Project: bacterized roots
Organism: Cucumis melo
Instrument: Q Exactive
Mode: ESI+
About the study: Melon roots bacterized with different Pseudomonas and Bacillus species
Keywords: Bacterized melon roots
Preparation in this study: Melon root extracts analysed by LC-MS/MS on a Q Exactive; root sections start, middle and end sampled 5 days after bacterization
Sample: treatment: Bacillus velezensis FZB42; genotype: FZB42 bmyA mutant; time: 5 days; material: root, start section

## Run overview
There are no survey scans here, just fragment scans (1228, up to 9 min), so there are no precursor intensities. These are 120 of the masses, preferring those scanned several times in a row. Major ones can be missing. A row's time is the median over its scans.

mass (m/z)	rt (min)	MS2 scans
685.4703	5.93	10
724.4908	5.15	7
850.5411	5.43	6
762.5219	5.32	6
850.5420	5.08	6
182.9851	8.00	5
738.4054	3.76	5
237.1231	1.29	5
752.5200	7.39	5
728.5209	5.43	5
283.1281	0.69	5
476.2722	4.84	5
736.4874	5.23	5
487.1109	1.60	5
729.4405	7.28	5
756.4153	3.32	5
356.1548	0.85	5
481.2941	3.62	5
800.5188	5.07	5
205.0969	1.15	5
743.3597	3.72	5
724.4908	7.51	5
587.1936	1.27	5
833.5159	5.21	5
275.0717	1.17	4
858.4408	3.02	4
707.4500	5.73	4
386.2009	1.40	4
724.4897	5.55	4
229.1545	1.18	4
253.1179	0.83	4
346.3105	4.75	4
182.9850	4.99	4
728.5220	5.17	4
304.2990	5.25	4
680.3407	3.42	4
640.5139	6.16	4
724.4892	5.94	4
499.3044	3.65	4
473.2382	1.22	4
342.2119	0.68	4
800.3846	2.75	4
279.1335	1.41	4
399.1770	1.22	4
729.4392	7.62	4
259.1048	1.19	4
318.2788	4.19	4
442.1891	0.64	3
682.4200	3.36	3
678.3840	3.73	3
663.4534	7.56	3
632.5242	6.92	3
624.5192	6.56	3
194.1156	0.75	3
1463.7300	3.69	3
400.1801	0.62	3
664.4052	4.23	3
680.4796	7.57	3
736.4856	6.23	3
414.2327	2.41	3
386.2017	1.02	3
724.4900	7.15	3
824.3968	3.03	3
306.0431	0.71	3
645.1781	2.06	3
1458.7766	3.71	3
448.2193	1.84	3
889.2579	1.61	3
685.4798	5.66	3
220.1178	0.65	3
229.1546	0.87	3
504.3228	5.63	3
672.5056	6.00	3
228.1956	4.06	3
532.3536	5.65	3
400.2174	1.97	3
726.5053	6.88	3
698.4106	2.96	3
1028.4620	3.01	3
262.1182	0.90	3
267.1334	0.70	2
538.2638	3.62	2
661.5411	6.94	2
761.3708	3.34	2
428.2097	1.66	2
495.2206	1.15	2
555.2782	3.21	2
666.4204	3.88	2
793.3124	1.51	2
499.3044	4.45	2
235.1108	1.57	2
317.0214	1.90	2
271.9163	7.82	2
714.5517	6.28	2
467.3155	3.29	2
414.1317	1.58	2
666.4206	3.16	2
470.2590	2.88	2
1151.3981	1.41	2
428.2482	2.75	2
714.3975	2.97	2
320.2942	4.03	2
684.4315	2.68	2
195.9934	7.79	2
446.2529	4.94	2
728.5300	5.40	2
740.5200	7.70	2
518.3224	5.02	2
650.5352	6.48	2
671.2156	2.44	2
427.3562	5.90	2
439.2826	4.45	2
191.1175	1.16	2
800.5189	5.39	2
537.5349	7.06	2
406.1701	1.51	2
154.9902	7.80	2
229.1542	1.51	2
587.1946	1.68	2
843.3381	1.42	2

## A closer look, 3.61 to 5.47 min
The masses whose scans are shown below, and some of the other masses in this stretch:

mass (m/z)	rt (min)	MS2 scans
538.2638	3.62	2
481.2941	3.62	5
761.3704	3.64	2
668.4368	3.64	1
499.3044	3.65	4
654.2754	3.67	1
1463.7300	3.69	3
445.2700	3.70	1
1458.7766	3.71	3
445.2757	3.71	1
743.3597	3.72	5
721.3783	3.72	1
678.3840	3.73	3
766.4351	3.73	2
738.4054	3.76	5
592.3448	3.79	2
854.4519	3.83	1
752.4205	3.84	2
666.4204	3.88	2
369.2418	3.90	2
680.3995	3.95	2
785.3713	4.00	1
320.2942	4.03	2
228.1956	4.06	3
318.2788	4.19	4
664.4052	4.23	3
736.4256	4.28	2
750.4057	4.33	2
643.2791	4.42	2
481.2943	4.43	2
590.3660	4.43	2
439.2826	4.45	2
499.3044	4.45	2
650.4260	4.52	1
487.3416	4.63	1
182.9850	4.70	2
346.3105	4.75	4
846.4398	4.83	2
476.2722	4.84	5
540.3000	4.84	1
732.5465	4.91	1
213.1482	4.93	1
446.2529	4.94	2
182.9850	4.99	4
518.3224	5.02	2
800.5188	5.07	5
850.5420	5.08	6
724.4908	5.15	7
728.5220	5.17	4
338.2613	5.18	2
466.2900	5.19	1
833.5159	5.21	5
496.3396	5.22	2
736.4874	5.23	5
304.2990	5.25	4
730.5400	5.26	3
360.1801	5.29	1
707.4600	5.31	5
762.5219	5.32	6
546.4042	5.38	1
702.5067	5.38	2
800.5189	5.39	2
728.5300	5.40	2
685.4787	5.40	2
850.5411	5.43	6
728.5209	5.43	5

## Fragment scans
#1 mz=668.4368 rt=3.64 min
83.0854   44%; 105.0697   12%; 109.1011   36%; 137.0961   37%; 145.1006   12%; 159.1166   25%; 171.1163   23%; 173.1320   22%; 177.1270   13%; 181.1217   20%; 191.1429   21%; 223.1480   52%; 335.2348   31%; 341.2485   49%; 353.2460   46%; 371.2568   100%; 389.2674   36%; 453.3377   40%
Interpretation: C36H62NO10+; most likely C36H58O10 as [M+NH4]+. No structure assigned.
Peaks:
m/z 389.2674 C24H37O4+
m/z 371.2568 C24H35O3+
m/z 353.2460 C24H33O2+
m/z 341.2485 C23H33O2+
m/z 335.2348 C24H31O+
m/z 223.1480 C17H19+
m/z 191.1429 C13H19O+
m/z 181.1217 C11H17O2+
m/z 177.1270 C12H17O+
m/z 173.1320 C13H17+
m/z 171.1163 C13H15+
m/z 159.1166 C12H15+
m/z 145.1006 C11H13+
m/z 137.0961 C9H13O+
m/z 109.1011 C8H13+
m/z 105.0697 C8H9+
m/z 83.0854 C6H11+

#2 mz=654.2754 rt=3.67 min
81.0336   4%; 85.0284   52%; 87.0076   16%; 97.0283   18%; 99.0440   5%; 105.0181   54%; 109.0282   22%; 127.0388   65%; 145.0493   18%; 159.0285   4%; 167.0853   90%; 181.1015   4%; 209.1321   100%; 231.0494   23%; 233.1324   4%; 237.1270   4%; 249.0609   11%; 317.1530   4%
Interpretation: Tentative formulas, best first: C31H44NO14+, score 0.72. Top candidate: [M+NH4]+ of C31H40O14. Under C31H44NO14+: assigned product ions: 317.1530 C22H21O2+, 249.0609 C9H13O8+, 237.1270 C17H17O+, 233.1324 C18H17+, 231.0494 C9H11O7+, 209.1321 C16H17+, 181.1015 C14H13+, 167.0853 C13H11+, 159.0285 C6H7O5+, 145.0493 C6H9O4+, 127.0388 C6H7O3+, 109.0282 C6H5O2+, 105.0181 C3H5O4+, 99.0440 C5H7O2+, 97.0283 C5H5O2+, 87.0076 C3H3O3+, 85.0284 C4H5O2+.

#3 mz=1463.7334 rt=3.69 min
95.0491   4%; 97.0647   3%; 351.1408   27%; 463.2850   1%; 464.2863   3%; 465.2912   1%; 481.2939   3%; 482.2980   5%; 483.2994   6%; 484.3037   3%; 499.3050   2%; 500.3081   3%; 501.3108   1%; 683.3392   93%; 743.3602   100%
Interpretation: Ion formula probably C76H112NaO26+. Much of the strong signal is not assigned to this ion.

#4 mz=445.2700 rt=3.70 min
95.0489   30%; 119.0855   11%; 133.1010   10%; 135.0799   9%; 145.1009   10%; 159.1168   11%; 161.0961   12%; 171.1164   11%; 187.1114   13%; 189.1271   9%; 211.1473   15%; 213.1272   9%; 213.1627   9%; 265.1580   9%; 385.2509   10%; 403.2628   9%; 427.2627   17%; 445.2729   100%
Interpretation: Low-mass fragments fit 171.1164 C13H15+, 159.1168 C12H15+, 145.1009 C11H13+, 133.1010 C10H13+, 119.0855 C9H11+, 95.0489 C6H7O+.

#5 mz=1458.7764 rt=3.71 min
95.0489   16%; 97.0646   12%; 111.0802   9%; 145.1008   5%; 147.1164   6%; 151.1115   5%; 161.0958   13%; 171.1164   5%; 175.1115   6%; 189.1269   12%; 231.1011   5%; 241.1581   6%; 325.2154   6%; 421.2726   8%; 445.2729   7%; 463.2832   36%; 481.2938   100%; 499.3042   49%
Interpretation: Tentatively Cucurbitacin B 2-O-beta-D-glucoside, CC(=O)OC(C)(C)C=CC(=O)C(C)(O)C1C(O)CC2(C)C3CC=C4C(CC(OC5OC(CO)C(O)C(O)C5O)C(=O)C4(C)C)C3(C)C(=O)CC12C or a related isomer (C38H56O13, [2M+NH4]+). Class: Steroids and steroid derivatives. Another ion of the same compound would help confirm this.
Peaks:
m/z 499.3042 C30H43O6+
m/z 481.2938 C30H41O5+
m/z 463.2832 C30H39O4+
m/z 445.2729 C30H37O3+
m/z 421.2726 C28H37O3+
m/z 325.2154 C22H29O2+
m/z 241.1581 C17H21O+
m/z 231.1011 C14H15O3+
m/z 189.1269 C13H17O+
m/z 175.1115 C12H15O+
m/z 171.1164 C13H15+
m/z 161.0958 C11H13O+
m/z 151.1115 C10H15O+
m/z 147.1164 C11H15+
m/z 145.1008 C11H13+
m/z 111.0802 C7H11O+
m/z 97.0646 C6H9O+
m/z 95.0489 C6H7O+

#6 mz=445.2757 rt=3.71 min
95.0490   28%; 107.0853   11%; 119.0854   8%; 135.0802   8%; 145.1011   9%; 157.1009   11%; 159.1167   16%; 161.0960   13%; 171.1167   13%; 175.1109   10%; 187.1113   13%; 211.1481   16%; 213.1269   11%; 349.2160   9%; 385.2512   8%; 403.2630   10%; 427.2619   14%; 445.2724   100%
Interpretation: Ion formula probably C30H37O3+. Another ion of the same compound would help confirm this.
Peaks:
m/z 445.2724 precursor
m/z 427.2619 C30H35O2+ (loss of H2O)
m/z 403.2630 C28H35O2+ (loss of C2H2O)
m/z 385.2512 C28H33O+ (loss of C2H4O2)
m/z 349.2160 C24H29O2+ (loss of C6H8O)
m/z 213.1269 C15H17O+
m/z 211.1481 C16H19+
m/z 187.1113 C13H15O+
m/z 175.1109 C12H15O+
m/z 171.1167 C13H15+
m/z 161.0960 C11H13O+
m/z 159.1167 C12H15+
m/z 157.1009 C12H13+
m/z 145.1011 C11H13+
m/z 135.0802 C9H11O+
m/z 119.0854 C9H11+
m/z 107.0853 C8H11+
m/z 95.0490 C6H7O+

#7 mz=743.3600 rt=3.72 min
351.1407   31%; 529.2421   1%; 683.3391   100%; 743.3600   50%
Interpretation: [M+Na]+ of C38H56O13; probably Cucurbitacin B 2-O-beta-D-glucoside, CC(=O)OC(C)(C)C=CC(=O)C(C)(O)C1C(O)CC2(C)C3CC=C4C(CC(OC5OC(CO)C(O)C(O)C5O)C(=O)C4(C)C)C3(C)C(=O)CC12C or a near isomer.
Peaks:
m/z 743.3600 precursor
m/z 683.3391 C36H52NaO11+ (loss of C2H4O2)
m/z 351.1407 C16H24NaO7+
Structure candidates for C38H56O13 [M+Na]+, most likely first:
Cucurbitacin B 2-O-beta-D-glucoside, CC(=O)OC(C)(C)C=CC(=O)C(C)(O)C1C(O)CC2(C)C3CC=C4C(CC(OC5OC(CO)C(O)C(O)C5O)C(=O)C4(C)C)C3(C)C(=O)CC12C, p=49%
CC(=O)OC(C)(C)C=CC(=O)C(C)(O)C1C(OC2OC(CO)C(O)C(O)C2O)CC2(C)C3CC=C4C(CC(O)C(=O)C4(C)C)C3(C)C(=O)CC12C, p=5%
CC(=O)OC(C)(C)C=CC(=O)C(C)(O)C1C(O)CC2(C)C3CC=C4C(CC5OC6OC(CO)C(O)C(O)C6OC5(O)C4(C)C)C3(C)C(=O)CC12C, p=5%
not listed, p=41%

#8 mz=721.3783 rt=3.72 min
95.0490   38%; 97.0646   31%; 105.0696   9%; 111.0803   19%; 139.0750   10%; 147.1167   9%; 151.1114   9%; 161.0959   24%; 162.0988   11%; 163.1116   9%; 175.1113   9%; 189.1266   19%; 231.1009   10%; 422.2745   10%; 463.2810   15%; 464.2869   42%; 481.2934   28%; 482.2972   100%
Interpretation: Appears at about the same time as scan 7, and together they fit one molecule, C38H56O13, as [M+Na]+ there and [M+H]+ here. The ion is then C38H57O13+.
Peaks:
m/z 481.2934 C30H41O5+
m/z 231.1009 C14H15O3+
m/z 189.1266 C13H17O+
m/z 175.1113 C12H15O+
m/z 163.1116 C11H15O+
m/z 161.0959 C11H13O+
m/z 151.1114 C10H15O+
m/z 147.1167 C11H15+
m/z 139.0750 C8H11O2+
m/z 111.0803 C7H11O+
m/z 105.0696 C8H9+
m/z 97.0646 C6H9O+
m/z 95.0490 C6H7O+

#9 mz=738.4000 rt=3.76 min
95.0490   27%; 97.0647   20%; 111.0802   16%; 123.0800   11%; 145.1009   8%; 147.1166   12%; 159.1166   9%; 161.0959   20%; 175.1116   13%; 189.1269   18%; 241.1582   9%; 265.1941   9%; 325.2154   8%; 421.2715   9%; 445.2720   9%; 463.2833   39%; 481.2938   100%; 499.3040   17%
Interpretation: Comes out with scan 7, and together they fit one molecule, C38H56O13, as [M+Na]+ there and [M+NH4]+ here. [M+NH4]+ of C38H56O13; probably Cucurbitacin B 2-O-beta-D-glucoside, CC(=O)OC(C)(C)C=CC(=O)C(C)(O)C1C(O)CC2(C)C3CC=C4C(CC(OC5OC(CO)C(O)C(O)C5O)C(=O)C4(C)C)C3(C)C(=O)CC12C or a near isomer. Class: Steroids and steroid derivatives.
Peaks:
m/z 499.3040 C30H43O6+
m/z 481.2938 C30H41O5+
m/z 421.2715 C28H37O3+
m/z 325.2154 C22H29O2+
m/z 265.1941 C20H25+
m/z 241.1582 C17H21O+
m/z 189.1269 C13H17O+
m/z 175.1116 C12H15O+
m/z 161.0959 C11H13O+
m/z 159.1166 C12H15+
m/z 147.1166 C11H15+
m/z 145.1009 C11H13+
m/z 123.0800 C8H11O+
m/z 111.0802 C7H11O+
m/z 97.0647 C6H9O+
m/z 95.0490 C6H7O+

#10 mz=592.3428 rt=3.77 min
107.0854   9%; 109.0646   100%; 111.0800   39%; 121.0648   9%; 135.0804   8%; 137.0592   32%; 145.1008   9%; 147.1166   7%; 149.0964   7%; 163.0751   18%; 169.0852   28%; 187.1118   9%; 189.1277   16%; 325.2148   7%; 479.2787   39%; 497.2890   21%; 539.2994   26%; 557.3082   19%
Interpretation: Tentative formulas, best first: C39H46NO4+, score 0.15. Low-mass fragments fit 149.0964 C10H13O+, 147.1166 C11H15+, 145.1008 C11H13+, 135.0804 C9H11O+, 121.0648 C8H9O+, 109.0646 C7H9O+, 107.0854 C8H11+.

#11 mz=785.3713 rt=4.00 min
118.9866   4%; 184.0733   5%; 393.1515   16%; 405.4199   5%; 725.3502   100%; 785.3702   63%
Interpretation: C40H58NaO14+; most likely C40H58O14 as [M+Na]+. No structure assigned. Class: Steroids and steroid derivatives. Another ion of the same compound would help confirm this.
Peaks:
m/z 785.3702 precursor
m/z 725.3502 C38H54NaO12+ (loss of C2H4O2)
m/z 393.1515 C18H26NaO8+

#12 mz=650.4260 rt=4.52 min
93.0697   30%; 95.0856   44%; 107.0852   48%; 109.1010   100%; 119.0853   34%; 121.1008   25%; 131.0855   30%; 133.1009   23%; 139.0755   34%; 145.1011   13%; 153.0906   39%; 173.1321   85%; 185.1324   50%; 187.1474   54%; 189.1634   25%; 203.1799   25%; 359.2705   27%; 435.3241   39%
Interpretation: C36H60NO9+; most likely C36H56O9 as [M+NH4]+. No structure assigned. Class: Prenol lipids.
Peaks:
m/z 203.1799 C15H23+
m/z 189.1634 C14H21+
m/z 187.1474 C14H19+
m/z 185.1324 C14H17+
m/z 173.1321 C13H17+
m/z 153.0906 C9H13O2+
m/z 145.1011 C11H13+
m/z 139.0755 C8H11O2+
m/z 133.1009 C10H13+
m/z 131.0855 C10H11+
m/z 121.1008 C9H13+
m/z 119.0853 C9H11+
m/z 109.1010 C8H13+
m/z 107.0852 C8H11+
m/z 95.0856 C7H11+
m/z 93.0697 C7H9+

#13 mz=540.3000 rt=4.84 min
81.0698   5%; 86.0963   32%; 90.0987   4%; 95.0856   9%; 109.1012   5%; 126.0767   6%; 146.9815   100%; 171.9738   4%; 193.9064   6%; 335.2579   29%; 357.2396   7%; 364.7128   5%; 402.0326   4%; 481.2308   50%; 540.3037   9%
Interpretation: Low-mass fragments fit 109.1012 C8H13+, 95.0856 C7H11+, 86.0963 C5H12N+. Possible markers: 86.0963 (leucine or isoleucine immonium).

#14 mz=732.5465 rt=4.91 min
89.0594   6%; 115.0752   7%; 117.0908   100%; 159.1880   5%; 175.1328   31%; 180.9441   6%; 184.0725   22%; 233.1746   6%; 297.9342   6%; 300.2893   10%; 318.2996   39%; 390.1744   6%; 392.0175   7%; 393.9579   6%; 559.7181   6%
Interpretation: Ion formula probably C36H78NO13+.
Peaks:
m/z 318.2996 C18H40NO3+
m/z 300.2893 C18H38NO2+
m/z 233.1746 C12H25O4+
m/z 175.1328 C9H19O3+
m/z 117.0908 C6H13O2+
m/z 115.0752 C6H11O2+
m/z 89.0594 C4H9O2+

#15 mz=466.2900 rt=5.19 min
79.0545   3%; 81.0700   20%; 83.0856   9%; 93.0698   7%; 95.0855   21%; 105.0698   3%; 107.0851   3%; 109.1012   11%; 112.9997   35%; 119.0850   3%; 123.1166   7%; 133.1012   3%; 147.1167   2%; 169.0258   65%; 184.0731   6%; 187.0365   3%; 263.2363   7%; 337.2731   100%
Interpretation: Tentatively CCCCCC=CCC=CCCCCCCCC(=O)OCC(O)COP(=O)(O)OC or a related isomer (C22H41O7P, [M+NH4]+).
Peaks:
m/z 337.2731 C21H37O3+
m/z 263.2363 C18H31O+
m/z 184.0731 C5H15NO4P+
m/z 169.0258 C4H10O5P+
m/z 123.1166 C9H15+
m/z 112.9997 CH6O4P+
m/z 109.1012 C8H13+
m/z 95.0855 C7H11+
m/z 93.0698 C7H9+
m/z 83.0856 C6H11+
m/z 81.0700 C6H9+

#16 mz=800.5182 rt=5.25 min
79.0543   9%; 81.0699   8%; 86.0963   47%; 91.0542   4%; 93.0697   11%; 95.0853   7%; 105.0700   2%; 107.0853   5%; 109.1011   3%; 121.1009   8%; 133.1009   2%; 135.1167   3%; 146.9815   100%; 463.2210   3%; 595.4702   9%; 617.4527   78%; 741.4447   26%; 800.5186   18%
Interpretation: C44H76NNaO8P+; most likely C44H76NO8P as [M+Na]+. No structure assigned.
Peaks:
m/z 800.5186 precursor
m/z 741.4447 C41H67NaO8P+ (loss of C3H9N)
m/z 146.9815 C2H5NaO4P+
m/z 121.1009 C9H13+
m/z 107.0853 C8H11+
m/z 95.0853 C7H11+
m/z 93.0697 C7H9+
m/z 91.0542 C7H7+
m/z 86.0963 C5H12N+
m/z 81.0699 C6H9+
m/z 79.0543 C6H7+

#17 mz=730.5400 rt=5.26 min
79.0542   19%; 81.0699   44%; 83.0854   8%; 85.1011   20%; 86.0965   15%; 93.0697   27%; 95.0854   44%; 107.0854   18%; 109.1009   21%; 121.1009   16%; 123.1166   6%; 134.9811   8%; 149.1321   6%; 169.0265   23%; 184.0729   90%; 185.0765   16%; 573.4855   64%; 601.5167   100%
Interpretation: Level 3: PC 32:2 | C40H76NO8P | [M+H]+.
Peaks:
m/z 601.5167 C39H69O4+
m/z 573.4855 C37H65O4+
m/z 184.0729 C5H15NO4P+
m/z 169.0265 C4H10O5P+
m/z 149.1321 C11H17+
m/z 123.1166 C9H15+
m/z 121.1009 C9H13+
m/z 109.1009 C8H13+
m/z 107.0854 C8H11+
m/z 95.0854 C7H11+
m/z 93.0697 C7H9+
m/z 86.0965 C5H12N+
m/z 85.1011 C6H13+
m/z 83.0854 C6H11+
m/z 81.0699 C6H9+
m/z 79.0542 C6H7+

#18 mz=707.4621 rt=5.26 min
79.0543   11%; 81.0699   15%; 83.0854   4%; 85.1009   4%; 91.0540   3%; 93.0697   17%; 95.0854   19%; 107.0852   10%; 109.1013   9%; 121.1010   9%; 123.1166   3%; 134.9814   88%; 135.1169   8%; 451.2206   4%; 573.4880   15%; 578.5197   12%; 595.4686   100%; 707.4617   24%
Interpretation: C38H69NaO8P+; most likely C38H69O8P as [M+Na]+. No structure assigned.
Peaks:
m/z 707.4617 precursor
m/z 573.4880 C37H65O4+
m/z 135.1169 C10H15+
m/z 134.9814 CH5NaO4P+
m/z 121.1010 C9H13+
m/z 109.1013 C8H13+
m/z 107.0852 C8H11+
m/z 95.0854 C7H11+
m/z 93.0697 C7H9+
m/z 83.0854 C6H11+
m/z 81.0699 C6H9+
m/z 79.0543 C6H7+

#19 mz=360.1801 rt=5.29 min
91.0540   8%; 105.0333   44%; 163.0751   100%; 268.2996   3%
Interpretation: Ion formula C20H26NO5+; adduct and structure open.
Peaks:
m/z 163.0751 C10H11O2+
m/z 105.0333 C7H5O+
m/z 91.0540 C7H7+

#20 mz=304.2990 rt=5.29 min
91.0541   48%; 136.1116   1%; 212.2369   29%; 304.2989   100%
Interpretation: Ion formula C21H38N+; adduct and structure open. Class: Benzene and substituted derivatives.
Peaks:
m/z 304.2989 precursor
m/z 212.2369 C14H30N+ (loss of C7H8)
m/z 91.0541 C7H7+

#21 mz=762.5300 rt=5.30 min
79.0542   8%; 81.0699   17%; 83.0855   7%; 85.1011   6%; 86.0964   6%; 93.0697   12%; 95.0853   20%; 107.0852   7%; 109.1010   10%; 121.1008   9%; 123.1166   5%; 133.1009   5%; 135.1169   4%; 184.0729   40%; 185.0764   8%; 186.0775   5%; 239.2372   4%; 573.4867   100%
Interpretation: Ion formula C40H77NO10P+; adduct and structure open. Class: Glycerophospholipids.
Peaks:
m/z 573.4867 C37H65O4+
m/z 239.2372 C16H31O+
m/z 184.0729 C5H15NO4P+
m/z 135.1169 C10H15+
m/z 133.1009 C10H13+
m/z 123.1166 C9H15+
m/z 121.1008 C9H13+
m/z 109.1010 C8H13+
m/z 107.0852 C8H11+
m/z 95.0853 C7H11+
m/z 93.0697 C7H9+
m/z 85.1011 C6H13+
m/z 83.0855 C6H11+
m/z 81.0699 C6H9+
m/z 79.0542 C6H7+

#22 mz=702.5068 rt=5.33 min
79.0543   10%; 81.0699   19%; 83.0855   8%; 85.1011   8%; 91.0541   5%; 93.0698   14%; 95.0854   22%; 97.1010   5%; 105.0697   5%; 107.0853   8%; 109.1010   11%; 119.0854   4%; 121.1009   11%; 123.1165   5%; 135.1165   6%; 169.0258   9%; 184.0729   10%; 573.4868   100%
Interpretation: Ion formula C38H73NO8P+; adduct and structure open. Class: Glycerophospholipids.
Peaks:
m/z 573.4868 C37H65O4+
m/z 184.0729 C5H15NO4P+
m/z 169.0258 C4H10O5P+
m/z 135.1165 C10H15+
m/z 123.1165 C9H15+
m/z 121.1009 C9H13+
m/z 119.0854 C9H11+
m/z 109.1010 C8H13+
m/z 107.0853 C8H11+
m/z 105.0697 C8H9+
m/z 97.1010 C7H13+
m/z 95.0854 C7H11+
m/z 93.0698 C7H9+
m/z 91.0541 C7H7+
m/z 85.1011 C6H13+
m/z 83.0855 C6H11+
m/z 81.0699 C6H9+
m/z 79.0543 C6H7+

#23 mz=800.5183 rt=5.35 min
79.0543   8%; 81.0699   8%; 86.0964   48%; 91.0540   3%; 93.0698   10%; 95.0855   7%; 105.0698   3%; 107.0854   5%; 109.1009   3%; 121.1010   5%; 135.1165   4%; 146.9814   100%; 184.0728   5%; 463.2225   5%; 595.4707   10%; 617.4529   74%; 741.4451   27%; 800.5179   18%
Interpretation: C44H76NNaO8P+; most likely C44H76NO8P as [M+Na]+. No structure assigned. Class: Glycerophospholipids.
Peaks:
m/z 800.5179 precursor
m/z 741.4451 C41H67NaO8P+ (loss of C3H9N)
m/z 146.9814 C2H5NaO4P+
m/z 121.1010 C9H13+
m/z 107.0854 C8H11+
m/z 95.0855 C7H11+
m/z 93.0698 C7H9+
m/z 86.0964 C5H12N+
m/z 81.0699 C6H9+
m/z 79.0543 C6H7+

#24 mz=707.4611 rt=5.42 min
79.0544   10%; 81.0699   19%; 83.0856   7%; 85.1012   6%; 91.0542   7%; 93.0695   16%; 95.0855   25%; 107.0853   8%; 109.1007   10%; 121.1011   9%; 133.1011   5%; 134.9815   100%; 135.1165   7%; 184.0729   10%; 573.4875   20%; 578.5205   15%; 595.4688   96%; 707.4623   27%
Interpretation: C38H69NaO8P+; most likely C38H69O8P as [M+Na]+. No structure assigned. Class: Glycerophospholipids.
Peaks:
m/z 707.4623 precursor
m/z 573.4875 C37H65O4+
m/z 135.1165 C10H15+
m/z 134.9815 CH5NaO4P+
m/z 133.1011 C10H13+
m/z 121.1011 C9H13+
m/z 109.1007 C8H13+
m/z 107.0853 C8H11+
m/z 95.0855 C7H11+
m/z 93.0695 C7H9+
m/z 91.0542 C7H7+
m/z 85.1012 C6H13+
m/z 83.0856 C6H11+
m/z 81.0699 C6H9+
m/z 79.0544 C6H7+

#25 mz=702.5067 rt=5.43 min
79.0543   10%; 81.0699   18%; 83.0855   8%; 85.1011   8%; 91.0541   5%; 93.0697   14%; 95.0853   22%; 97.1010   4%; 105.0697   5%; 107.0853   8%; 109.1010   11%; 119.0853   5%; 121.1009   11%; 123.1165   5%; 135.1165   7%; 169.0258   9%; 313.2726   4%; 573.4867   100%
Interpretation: Ion formula C38H73NO8P+; adduct and structure open. Class: Glycerophospholipids.
Peaks:
m/z 573.4867 C37H65O4+
m/z 169.0258 C4H10O5P+
m/z 135.1165 C10H15+
m/z 123.1165 C9H15+
m/z 121.1009 C9H13+
m/z 119.0853 C9H11+
m/z 109.1010 C8H13+
m/z 107.0853 C8H11+
m/z 105.0697 C8H9+
m/z 97.1010 C7H13+
m/z 95.0853 C7H11+
m/z 93.0697 C7H9+
m/z 91.0541 C7H7+
m/z 85.1011 C6H13+
m/z 83.0855 C6H11+
m/z 81.0699 C6H9+
m/z 79.0543 C6H7+

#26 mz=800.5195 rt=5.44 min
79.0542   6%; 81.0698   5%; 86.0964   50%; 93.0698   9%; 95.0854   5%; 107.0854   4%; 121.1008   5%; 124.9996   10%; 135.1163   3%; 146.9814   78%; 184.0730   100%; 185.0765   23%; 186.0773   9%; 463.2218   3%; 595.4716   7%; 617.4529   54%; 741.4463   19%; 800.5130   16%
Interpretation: Ion formula C44H76NNaO8P+; adduct and structure open. Class: Glycerophospholipids.
Peaks:
m/z 800.5130 precursor
m/z 741.4463 C41H67NaO8P+ (loss of C3H9N)
m/z 146.9814 C2H5NaO4P+
m/z 121.1008 C9H13+
m/z 107.0854 C8H11+
m/z 95.0854 C7H11+
m/z 93.0698 C7H9+
m/z 86.0964 C5H12N+
m/z 81.0698 C6H9+
m/z 79.0542 C6H7+

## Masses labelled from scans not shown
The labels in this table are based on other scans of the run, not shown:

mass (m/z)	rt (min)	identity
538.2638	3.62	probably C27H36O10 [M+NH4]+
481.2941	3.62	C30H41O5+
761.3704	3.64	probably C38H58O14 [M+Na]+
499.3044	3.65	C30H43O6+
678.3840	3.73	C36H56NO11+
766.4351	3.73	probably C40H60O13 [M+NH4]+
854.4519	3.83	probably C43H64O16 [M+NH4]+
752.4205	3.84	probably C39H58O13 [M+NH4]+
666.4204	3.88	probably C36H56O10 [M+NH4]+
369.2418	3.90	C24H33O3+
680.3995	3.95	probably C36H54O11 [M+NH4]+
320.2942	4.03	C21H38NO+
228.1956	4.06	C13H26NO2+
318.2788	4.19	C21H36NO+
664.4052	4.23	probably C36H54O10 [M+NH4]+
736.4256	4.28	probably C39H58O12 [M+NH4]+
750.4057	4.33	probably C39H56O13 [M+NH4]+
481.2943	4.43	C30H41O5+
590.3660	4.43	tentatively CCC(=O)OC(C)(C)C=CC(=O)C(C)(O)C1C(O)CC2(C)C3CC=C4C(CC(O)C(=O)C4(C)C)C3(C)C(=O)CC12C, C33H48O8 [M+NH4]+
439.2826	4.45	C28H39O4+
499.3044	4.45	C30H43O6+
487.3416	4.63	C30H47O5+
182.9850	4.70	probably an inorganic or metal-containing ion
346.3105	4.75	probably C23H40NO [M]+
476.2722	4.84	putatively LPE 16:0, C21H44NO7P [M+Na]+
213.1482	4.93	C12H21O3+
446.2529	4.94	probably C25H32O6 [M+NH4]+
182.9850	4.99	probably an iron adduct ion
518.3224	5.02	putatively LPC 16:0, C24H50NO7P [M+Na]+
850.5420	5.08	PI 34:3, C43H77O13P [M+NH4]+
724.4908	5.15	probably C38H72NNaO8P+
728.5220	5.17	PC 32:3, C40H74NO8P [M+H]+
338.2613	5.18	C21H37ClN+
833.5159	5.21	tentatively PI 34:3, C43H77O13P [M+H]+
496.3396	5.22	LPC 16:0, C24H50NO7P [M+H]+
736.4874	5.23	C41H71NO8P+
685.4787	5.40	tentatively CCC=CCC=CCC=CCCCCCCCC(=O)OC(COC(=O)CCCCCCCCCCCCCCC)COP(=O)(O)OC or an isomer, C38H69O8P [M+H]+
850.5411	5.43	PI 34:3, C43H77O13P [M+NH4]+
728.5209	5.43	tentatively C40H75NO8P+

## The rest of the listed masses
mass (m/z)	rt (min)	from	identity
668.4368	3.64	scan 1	probably C36H58O10 [M+NH4]+
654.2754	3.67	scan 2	not assigned
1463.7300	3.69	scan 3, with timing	probably [2M+Na]+ of the molecule that gives 738.4054 (likely Cucurbitacin B 2-O-beta-D-glucoside or an isomer)
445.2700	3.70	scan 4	not assigned
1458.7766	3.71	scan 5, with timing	probably [2M+NH4]+ of the molecule that gives 738.4054 (likely Cucurbitacin B 2-O-beta-D-glucoside or an isomer)
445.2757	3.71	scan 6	tentatively C30H37O3+
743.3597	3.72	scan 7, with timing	probably [M+Na]+ of the molecule that gives 738.4054 (likely Cucurbitacin B 2-O-beta-D-glucoside or an isomer)
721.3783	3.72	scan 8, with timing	probably [M+H]+ of the molecule that gives 738.4054 (likely Cucurbitacin B 2-O-beta-D-glucoside or an isomer)
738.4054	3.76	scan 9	likely Cucurbitacin B 2-O-beta-D-glucoside or an isomer, C38H56O13 [M+NH4]+
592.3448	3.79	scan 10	not assigned
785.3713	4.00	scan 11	probably C40H58O14 [M+Na]+
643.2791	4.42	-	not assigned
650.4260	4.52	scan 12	probably C36H56O9 [M+NH4]+
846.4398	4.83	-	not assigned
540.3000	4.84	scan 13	not assigned
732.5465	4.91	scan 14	tentatively C36H78NO13+
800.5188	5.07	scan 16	probably C44H76NO8P [M+Na]+
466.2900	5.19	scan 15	tentatively CCCCCC=CCC=CCCCCCCCC(=O)OCC(O)COP(=O)(O)OC or an isomer, C22H41O7P [M+NH4]+
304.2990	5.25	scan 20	C21H38N+
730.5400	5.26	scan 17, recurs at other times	PC 32:2, C40H76NO8P [M+H]+ (perhaps background, or a peak's tail)
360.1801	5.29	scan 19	C20H26NO5+
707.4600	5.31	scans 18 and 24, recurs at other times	probably C38H69O8P [M+Na]+ (perhaps background, or a peak's tail)
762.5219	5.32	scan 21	C40H77NO10P+
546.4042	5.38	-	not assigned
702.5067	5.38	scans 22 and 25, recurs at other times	C38H73NO8P+ (perhaps background, or a peak's tail)
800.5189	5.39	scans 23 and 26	probably C44H76NO8P [M+Na]+
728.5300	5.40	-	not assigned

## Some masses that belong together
- At 3.76 min, 5 masses probably come from one molecule, likely Cucurbitacin B 2-O-beta-D-glucoside or an isomer (C38H56O13): 738.4054 [M+NH4]+, 721.3783 [M+H]+, 743.3597 [M+Na]+, 1463.7300 [2M+Na]+ and 1458.7766 [2M+NH4]+.